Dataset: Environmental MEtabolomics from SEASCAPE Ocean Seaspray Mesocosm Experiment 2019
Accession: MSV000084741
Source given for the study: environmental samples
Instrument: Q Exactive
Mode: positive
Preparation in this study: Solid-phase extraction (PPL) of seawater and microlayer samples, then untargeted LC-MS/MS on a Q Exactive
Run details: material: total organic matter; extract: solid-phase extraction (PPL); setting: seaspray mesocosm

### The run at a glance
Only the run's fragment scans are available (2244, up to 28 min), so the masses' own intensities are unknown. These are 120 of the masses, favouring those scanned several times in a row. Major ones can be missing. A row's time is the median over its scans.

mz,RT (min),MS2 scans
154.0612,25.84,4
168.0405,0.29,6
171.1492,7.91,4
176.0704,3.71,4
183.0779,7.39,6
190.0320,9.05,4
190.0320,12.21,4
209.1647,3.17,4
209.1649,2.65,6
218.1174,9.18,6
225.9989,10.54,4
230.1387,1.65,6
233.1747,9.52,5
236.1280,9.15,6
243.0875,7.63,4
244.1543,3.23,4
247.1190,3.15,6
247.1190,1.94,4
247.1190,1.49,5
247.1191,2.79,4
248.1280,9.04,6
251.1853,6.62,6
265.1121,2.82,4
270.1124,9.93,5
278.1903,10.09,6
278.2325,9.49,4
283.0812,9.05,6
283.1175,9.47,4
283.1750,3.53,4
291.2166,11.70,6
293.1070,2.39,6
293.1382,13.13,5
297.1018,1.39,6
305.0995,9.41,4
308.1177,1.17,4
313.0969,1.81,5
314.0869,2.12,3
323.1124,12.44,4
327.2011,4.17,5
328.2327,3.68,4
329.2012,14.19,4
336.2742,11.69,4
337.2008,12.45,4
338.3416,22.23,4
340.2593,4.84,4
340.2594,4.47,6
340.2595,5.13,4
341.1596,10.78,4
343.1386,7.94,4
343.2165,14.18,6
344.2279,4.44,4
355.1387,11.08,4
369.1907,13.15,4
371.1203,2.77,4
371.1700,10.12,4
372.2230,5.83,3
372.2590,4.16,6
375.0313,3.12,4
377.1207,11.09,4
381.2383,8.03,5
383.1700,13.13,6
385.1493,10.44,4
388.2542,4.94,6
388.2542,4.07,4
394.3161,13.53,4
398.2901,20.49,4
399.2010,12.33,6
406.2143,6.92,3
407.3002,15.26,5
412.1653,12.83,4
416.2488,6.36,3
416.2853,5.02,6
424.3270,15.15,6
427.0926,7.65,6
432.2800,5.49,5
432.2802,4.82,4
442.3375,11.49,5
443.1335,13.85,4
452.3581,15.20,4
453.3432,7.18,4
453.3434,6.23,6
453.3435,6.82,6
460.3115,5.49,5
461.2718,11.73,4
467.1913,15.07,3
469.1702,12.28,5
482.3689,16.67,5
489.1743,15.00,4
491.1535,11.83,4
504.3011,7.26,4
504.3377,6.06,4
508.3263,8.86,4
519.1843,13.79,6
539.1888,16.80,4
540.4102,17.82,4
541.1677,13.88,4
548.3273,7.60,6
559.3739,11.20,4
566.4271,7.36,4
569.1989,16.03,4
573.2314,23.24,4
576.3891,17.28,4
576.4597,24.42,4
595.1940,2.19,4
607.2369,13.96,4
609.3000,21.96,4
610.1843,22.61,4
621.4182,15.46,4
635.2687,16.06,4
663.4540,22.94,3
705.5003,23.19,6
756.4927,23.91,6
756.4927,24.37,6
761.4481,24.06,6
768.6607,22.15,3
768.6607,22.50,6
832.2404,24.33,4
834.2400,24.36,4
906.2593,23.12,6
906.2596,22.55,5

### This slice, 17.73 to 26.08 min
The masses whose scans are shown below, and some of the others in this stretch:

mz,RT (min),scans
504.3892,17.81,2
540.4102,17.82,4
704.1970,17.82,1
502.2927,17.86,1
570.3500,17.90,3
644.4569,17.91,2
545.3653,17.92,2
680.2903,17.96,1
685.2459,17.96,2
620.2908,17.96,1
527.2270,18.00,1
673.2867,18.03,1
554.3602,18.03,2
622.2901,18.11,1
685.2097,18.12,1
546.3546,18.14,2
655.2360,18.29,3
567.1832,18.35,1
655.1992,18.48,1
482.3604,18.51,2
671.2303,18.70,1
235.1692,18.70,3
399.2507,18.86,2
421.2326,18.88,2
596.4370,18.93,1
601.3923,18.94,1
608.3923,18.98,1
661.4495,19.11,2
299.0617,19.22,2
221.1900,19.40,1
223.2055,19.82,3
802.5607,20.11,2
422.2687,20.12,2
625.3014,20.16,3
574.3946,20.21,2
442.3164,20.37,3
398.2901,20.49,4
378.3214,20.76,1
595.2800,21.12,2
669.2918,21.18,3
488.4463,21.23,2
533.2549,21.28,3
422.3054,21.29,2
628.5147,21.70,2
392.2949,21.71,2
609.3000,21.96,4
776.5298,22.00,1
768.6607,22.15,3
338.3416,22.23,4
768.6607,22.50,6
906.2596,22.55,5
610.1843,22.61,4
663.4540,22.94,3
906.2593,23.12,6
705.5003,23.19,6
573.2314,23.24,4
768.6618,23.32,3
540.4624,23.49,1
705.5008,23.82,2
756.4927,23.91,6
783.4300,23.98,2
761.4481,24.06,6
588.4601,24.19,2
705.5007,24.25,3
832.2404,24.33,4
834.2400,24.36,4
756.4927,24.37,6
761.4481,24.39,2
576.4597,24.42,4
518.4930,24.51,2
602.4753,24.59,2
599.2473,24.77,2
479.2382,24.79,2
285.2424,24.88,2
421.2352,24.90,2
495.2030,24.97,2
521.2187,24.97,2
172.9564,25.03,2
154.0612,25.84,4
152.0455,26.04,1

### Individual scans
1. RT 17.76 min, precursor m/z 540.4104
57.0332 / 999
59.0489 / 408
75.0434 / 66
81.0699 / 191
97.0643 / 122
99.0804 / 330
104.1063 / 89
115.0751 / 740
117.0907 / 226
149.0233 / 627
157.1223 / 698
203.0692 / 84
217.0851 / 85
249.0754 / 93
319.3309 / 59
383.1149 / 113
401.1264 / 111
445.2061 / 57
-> C27H58NO9+; most likely C27H54O9 as [M+NH4]+. No structure assigned. Confidence 0.87. Class: Organooxygen compounds.
Chance of each structure for C27H54O9 [M+NH4]+:
- C=CCOCC(C)OCC(C)OCC(C)OCC(C)OCC(C)OCC(C)OCC(C)OCC(C)O (in silico) 0.19
- C=CCOC(C)COC(C)COC(C)COC(C)COC(C)COC(C)COC(C)COC(C)CO (in silico) 0.03
- something else 0.78

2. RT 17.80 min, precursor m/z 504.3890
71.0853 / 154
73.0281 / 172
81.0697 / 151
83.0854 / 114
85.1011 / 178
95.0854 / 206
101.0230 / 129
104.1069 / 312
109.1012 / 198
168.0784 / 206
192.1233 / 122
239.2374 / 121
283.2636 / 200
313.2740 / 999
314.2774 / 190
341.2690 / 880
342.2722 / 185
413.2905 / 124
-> By mass alone: 109.1012 C8H13+, 104.1069 C5H14NO+, 95.0854 C7H11+, 85.1011 C6H13+, 73.0281 C3H5O2+. Often a marker: 104.1069 (choline); isomers are possible. Candidate ion formulas, none certain: C27H54NO7+, score 0.77.

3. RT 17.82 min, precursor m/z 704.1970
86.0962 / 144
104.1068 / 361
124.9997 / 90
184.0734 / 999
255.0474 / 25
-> By mass alone: 104.1068 C5H14NO+, 86.0962 C5H12N+. Often a marker: 104.1068 (choline); isomers are possible. Candidate ion formulas, none certain: C34H35NNaO14+, score 0.11.

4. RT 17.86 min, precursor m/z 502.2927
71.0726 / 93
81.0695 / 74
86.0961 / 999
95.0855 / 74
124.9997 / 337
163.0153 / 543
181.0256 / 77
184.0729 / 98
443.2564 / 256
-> C25H45NO7P+; most likely C25H44NO7P as [M+H]+. No structure assigned. Confidence 0.80. Class: Glycerophospholipids.
Chance of each structure for C25H44NO7P [M+H]+:
- C[N+](C)(C)CCOP(=O)([O-])OCC(O)COC(=O)CCCCCCCCCCc1ccccc1 (in silico) 0.08
- something else 0.92

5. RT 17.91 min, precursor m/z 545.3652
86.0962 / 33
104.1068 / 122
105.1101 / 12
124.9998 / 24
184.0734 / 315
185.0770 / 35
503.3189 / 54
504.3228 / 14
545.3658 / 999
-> Losses from the precursor: C3H6 to 503.3189. By mass alone: 104.1068 C5H14NO+, 86.0962 C5H12N+. Often a marker: 104.1068 (choline); isomers are possible.

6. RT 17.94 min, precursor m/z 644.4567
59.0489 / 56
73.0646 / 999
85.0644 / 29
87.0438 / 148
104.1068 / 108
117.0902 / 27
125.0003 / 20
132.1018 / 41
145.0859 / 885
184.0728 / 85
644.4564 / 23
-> C31H66NO12+; most likely C31H62O12 as [M+NH4]+. No structure assigned. Confidence 0.74.

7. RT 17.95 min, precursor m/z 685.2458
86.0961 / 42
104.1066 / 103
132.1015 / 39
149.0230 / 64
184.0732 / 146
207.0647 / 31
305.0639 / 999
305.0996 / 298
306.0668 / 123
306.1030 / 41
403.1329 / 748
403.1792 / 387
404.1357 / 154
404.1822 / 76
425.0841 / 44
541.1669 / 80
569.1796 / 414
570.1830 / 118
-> C33H42NaO14+; most likely C33H42O14 as [M+Na]+. No structure assigned. Confidence 0.79.

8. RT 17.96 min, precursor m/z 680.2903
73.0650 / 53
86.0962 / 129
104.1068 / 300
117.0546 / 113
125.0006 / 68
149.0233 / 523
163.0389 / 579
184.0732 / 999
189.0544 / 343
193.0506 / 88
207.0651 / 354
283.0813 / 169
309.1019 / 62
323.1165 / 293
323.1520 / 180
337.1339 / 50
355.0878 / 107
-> Elutes with scan 7, and the two masses fit one molecule, C33H42O14, as [M+Na]+ there and [M+NH4]+ here. Without that clue: By mass alone: 117.0546 C5H9O3+, 104.1068 C5H14NO+, 86.0962 C5H12N+, 73.0650 C4H9O+. Often a marker: 104.1068 (choline); isomers are possible.

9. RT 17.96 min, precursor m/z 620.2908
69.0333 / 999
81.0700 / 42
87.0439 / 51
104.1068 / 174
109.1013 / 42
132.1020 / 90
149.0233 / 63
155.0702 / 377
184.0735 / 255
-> Tentative composition C28H46NO14+. Confidence 0.50.

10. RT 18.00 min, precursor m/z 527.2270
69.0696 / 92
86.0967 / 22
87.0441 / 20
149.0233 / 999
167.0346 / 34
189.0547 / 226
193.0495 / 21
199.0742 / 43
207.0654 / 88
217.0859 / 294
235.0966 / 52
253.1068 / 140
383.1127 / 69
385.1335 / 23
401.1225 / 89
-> Tentative composition C29H35O9+. Confidence 0.64.

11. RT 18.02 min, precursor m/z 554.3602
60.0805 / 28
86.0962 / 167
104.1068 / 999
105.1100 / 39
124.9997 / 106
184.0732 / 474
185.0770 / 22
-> Tentative composition C30H53NO6P+. Confidence 0.79. Class: Glycerophospholipids.

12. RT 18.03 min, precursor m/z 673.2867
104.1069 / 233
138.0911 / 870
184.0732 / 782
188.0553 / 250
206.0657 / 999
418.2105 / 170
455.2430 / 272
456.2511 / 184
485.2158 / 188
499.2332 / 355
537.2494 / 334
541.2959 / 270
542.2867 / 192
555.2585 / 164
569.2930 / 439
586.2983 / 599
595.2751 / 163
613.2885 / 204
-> By mass alone: 138.0911 C8H12NO+, 104.1069 C5H14NO+. Often a marker: 104.1069 (choline); isomers are possible.

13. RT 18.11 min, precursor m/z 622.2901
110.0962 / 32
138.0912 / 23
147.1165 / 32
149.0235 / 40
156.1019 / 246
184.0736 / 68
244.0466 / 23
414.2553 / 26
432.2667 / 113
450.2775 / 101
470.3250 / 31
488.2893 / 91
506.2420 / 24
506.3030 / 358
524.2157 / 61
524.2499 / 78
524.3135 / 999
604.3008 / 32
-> Losses from the precursor: H3PO4 to 524.3135. By mass alone: 156.1019 C8H14NO2+.

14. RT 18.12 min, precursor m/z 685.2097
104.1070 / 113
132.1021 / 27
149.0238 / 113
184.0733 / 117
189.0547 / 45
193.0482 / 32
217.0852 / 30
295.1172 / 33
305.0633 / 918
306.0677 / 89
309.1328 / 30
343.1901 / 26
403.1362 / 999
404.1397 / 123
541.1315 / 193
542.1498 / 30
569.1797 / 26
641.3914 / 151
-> Tentative composition C32H38NaO15+. Confidence 0.53.

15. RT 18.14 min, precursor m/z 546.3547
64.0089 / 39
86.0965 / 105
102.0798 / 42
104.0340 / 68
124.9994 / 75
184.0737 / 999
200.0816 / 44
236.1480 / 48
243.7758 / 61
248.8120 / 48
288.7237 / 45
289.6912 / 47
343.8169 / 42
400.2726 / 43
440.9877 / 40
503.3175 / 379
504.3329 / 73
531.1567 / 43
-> Tentatively the lipid LPC 20:3 (C28H52NO7P, [M+H]+). Confidence 0.56.

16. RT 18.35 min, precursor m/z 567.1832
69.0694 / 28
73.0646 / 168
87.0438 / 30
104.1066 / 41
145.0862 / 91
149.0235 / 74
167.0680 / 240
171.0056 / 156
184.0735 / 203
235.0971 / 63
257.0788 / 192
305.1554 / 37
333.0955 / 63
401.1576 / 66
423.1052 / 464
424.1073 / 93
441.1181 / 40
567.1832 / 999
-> By mass alone: 145.0862 C7H13O3+, 104.1066 C5H14NO+, 87.0438 C4H7O2+, 73.0646 C4H9O+, 69.0694 C5H9+.

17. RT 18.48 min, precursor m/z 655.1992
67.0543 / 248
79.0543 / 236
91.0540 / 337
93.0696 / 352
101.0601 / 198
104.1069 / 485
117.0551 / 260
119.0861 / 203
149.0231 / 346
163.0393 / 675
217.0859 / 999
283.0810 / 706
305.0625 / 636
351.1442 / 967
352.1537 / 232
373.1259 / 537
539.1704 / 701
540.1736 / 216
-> Tentative composition C31H36NaO14+. Confidence 0.63.

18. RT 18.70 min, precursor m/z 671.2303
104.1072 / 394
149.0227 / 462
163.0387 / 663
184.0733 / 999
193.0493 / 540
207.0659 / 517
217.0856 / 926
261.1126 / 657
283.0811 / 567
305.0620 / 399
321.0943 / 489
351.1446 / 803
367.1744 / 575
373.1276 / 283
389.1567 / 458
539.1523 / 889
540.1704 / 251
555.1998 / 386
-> By mass alone: 104.1072 C5H14NO+. Often a marker: 104.1072 (choline); isomers are possible.

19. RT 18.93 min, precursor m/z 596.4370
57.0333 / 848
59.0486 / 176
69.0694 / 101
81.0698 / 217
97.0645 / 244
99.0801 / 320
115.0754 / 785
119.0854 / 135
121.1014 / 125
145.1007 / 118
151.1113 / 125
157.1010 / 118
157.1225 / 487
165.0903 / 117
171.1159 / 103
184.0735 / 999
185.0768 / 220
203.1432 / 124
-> By mass alone: 157.1225 C9H17O2+, 115.0754 C6H11O2+, 99.0801 C6H11O+, 97.0645 C6H9O+, 57.0333 C3H5O+.

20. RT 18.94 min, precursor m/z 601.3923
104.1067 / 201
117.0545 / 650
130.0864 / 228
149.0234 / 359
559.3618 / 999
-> The ion is C30H58NaO10+. Another ion of the same compound would help confirm this.

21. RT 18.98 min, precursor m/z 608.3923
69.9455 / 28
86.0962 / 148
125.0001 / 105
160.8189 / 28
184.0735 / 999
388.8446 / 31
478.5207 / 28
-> Tentatively the lipid PC 22:1;O (C30H58NO9P, [M+H]+). Confidence 0.78.

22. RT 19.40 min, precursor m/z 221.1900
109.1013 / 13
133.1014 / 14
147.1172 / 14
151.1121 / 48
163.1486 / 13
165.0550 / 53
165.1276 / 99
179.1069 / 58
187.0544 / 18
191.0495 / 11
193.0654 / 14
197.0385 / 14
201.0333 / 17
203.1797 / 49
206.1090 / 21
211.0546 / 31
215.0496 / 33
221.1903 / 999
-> Losses from the precursor: H2O to 203.1797, C4H8 to 165.1276. C15H25O+; most likely C15H24O as [M+H]+. No structure assigned.

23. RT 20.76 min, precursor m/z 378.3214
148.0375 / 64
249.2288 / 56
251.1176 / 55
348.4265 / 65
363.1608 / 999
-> The ion is C20H44NO5+. A better scan would help confirm this.

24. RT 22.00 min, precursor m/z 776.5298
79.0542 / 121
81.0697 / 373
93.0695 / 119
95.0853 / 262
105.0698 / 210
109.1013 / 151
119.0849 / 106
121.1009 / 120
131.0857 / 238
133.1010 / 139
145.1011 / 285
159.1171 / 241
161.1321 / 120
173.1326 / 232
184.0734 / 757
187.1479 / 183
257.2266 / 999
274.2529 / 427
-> By mass alone: 159.1171 C12H15+, 145.1011 C11H13+, 131.0857 C10H11+, 95.0853 C7H11+, 81.0697 C6H9+.

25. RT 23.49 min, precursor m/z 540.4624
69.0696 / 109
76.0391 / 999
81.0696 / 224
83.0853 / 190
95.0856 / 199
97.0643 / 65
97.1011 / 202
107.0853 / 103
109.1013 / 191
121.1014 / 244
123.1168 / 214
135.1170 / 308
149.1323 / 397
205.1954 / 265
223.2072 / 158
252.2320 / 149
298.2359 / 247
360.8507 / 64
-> Tentatively CC(C)CCCCCCCCCCCC(=O)OC(CCCCCCCCCC(C)C)CC(=O)NCC(=O)O or a related isomer (C32H61NO5, [M+H]+). Confidence 0.51. Class: Carboxylic acids and derivatives.
Chance of each structure for C32H61NO5 [M+H]+:
- CC(C)CCCCCCCCCCCC(=O)OC(CCCCCCCCCC(C)C)CC(=O)NCC(=O)O 0.26
- 2-(8-pentadecanoyloxypentadecanoylamino)acetic acid, CCCCCCCCCCCCCCC(=O)OC(CCCCCCC)CCCCCCC(=O)NCC(=O)O 0.09
- something else 0.65

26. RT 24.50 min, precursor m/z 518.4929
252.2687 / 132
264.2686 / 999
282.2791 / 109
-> Tentatively the lipid Cer 34:2;O2 (C34H65NO3, [M+H-H2O]+). Confidence 0.60.

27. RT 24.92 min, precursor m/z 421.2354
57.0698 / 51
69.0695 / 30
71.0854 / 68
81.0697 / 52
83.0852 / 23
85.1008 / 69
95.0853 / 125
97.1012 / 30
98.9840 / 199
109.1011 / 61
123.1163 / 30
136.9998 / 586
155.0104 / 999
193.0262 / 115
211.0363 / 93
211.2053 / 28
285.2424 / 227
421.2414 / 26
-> Probably LPG 14:0, C20H41O9P, as [M+H-2H2O]+. Confidence 0.75.

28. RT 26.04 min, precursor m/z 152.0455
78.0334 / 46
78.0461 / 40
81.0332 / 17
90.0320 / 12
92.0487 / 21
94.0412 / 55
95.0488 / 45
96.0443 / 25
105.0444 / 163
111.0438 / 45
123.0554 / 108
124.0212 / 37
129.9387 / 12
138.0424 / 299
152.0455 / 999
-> The ion is C6H6N3O2+.

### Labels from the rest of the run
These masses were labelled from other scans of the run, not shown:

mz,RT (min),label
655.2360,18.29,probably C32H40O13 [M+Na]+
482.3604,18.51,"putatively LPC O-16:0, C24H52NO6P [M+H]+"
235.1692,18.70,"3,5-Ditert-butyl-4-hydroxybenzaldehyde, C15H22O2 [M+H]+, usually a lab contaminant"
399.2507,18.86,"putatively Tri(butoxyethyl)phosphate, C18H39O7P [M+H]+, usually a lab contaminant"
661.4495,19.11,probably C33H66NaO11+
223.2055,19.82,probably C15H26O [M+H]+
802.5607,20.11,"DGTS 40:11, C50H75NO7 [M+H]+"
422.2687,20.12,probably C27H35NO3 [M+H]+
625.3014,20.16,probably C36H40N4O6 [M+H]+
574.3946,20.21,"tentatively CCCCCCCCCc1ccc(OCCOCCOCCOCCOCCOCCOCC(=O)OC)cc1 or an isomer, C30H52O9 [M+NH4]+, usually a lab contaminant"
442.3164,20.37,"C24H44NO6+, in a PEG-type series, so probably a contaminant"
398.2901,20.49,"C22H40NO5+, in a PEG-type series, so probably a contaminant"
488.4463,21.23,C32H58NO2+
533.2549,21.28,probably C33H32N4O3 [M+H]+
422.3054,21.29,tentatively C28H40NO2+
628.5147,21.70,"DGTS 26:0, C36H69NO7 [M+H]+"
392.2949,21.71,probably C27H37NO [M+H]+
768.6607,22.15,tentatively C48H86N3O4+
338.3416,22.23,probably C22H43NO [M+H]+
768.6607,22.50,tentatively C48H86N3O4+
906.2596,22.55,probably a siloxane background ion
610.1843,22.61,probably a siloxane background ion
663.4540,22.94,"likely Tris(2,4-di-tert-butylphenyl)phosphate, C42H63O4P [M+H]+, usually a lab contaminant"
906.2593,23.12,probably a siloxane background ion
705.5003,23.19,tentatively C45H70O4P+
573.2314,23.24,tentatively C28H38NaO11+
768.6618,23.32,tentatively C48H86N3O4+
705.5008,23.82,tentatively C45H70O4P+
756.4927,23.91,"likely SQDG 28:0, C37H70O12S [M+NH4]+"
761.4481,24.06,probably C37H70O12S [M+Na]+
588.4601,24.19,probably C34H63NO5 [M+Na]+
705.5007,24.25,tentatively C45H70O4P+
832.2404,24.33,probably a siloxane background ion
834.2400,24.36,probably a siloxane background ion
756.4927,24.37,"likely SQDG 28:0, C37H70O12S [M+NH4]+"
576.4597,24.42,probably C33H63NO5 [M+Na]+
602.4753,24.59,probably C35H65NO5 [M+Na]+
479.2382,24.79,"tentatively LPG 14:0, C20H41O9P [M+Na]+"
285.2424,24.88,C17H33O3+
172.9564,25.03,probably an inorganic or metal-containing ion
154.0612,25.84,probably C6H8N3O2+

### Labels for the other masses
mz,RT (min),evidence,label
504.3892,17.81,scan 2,unknown
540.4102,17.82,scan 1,probably C27H54O9 [M+NH4]+
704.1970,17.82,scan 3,unknown
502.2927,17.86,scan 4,probably C25H44NO7P [M+H]+
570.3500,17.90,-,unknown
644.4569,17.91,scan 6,probably C31H62O12 [M+NH4]+
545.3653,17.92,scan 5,unknown
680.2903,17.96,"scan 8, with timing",probably [M+NH4]+ of the molecule that gives 685.2459 (C33H42O14)
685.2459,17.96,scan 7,probably C33H42O14 [M+Na]+
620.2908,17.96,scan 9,tentatively C28H46NO14+
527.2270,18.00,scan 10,tentatively C29H35O9+
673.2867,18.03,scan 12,unknown
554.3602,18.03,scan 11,tentatively C30H53NO6P+
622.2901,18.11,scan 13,unknown
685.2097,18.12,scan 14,tentatively C32H38NaO15+
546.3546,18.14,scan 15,"tentatively LPC 20:3, C28H52NO7P [M+H]+"
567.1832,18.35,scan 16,unknown
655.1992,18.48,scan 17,tentatively C31H36NaO14+
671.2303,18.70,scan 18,unknown
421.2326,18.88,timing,"probably [M+Na]+ of the molecule that gives 399.2507 (putatively Tri(butoxyethyl)phosphate), usually a lab contaminant"
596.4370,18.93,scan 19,unknown
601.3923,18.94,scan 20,probably C30H58NaO10+
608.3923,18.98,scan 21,"tentatively PC 22:1;O, C30H58NO9P [M+H]+"
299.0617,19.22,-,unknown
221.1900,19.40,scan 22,probably C15H24O [M+H]+
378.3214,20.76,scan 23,probably C20H44NO5+
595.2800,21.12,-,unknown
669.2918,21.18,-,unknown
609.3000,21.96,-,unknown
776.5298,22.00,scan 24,unknown
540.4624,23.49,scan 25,"tentatively CC(C)CCCCCCCCCCCC(=O)OC(CCCCCCCCCC(C)C)CC(=O)NCC(=O)O or an isomer, C32H61NO5 [M+H]+"
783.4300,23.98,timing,probably [M+2Na-H]+ of the molecule that gives 756.4927 (likely SQDG 28:0)
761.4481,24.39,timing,probably [M+Na]+ of the molecule that gives 756.4927 (likely SQDG 28:0)
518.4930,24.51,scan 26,"tentatively Cer 34:2;O2, C34H65NO3 [M+H-H2O]+"
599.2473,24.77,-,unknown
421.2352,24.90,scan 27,"likely LPG 14:0, C20H41O9P [M+H-2H2O]+"
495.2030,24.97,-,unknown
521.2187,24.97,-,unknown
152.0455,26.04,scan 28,probably C6H6N3O2+

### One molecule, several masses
- At 17.96 min, 2 masses probably come from one molecule, C33H42O14: 685.2459 [M+Na]+ and 680.2903 [M+NH4]+.
- At 18.86 min, 2 masses probably come from one molecule, putatively Tri(butoxyethyl)phosphate (C18H39O7P), usually a lab contaminant: 399.2507 [M+H]+ and 421.2326 [M+Na]+.
- At 23.91 min, 2 masses probably come from one molecule, likely SQDG 28:0 (C37H70O12S): 756.4927 [M+NH4]+ and 783.4300 [M+2Na-H]+.
- At 24.37 min, 2 masses probably come from one molecule, likely SQDG 28:0 (C37H70O12S): 756.4927 [M+NH4]+ and 761.4481 [M+Na]+.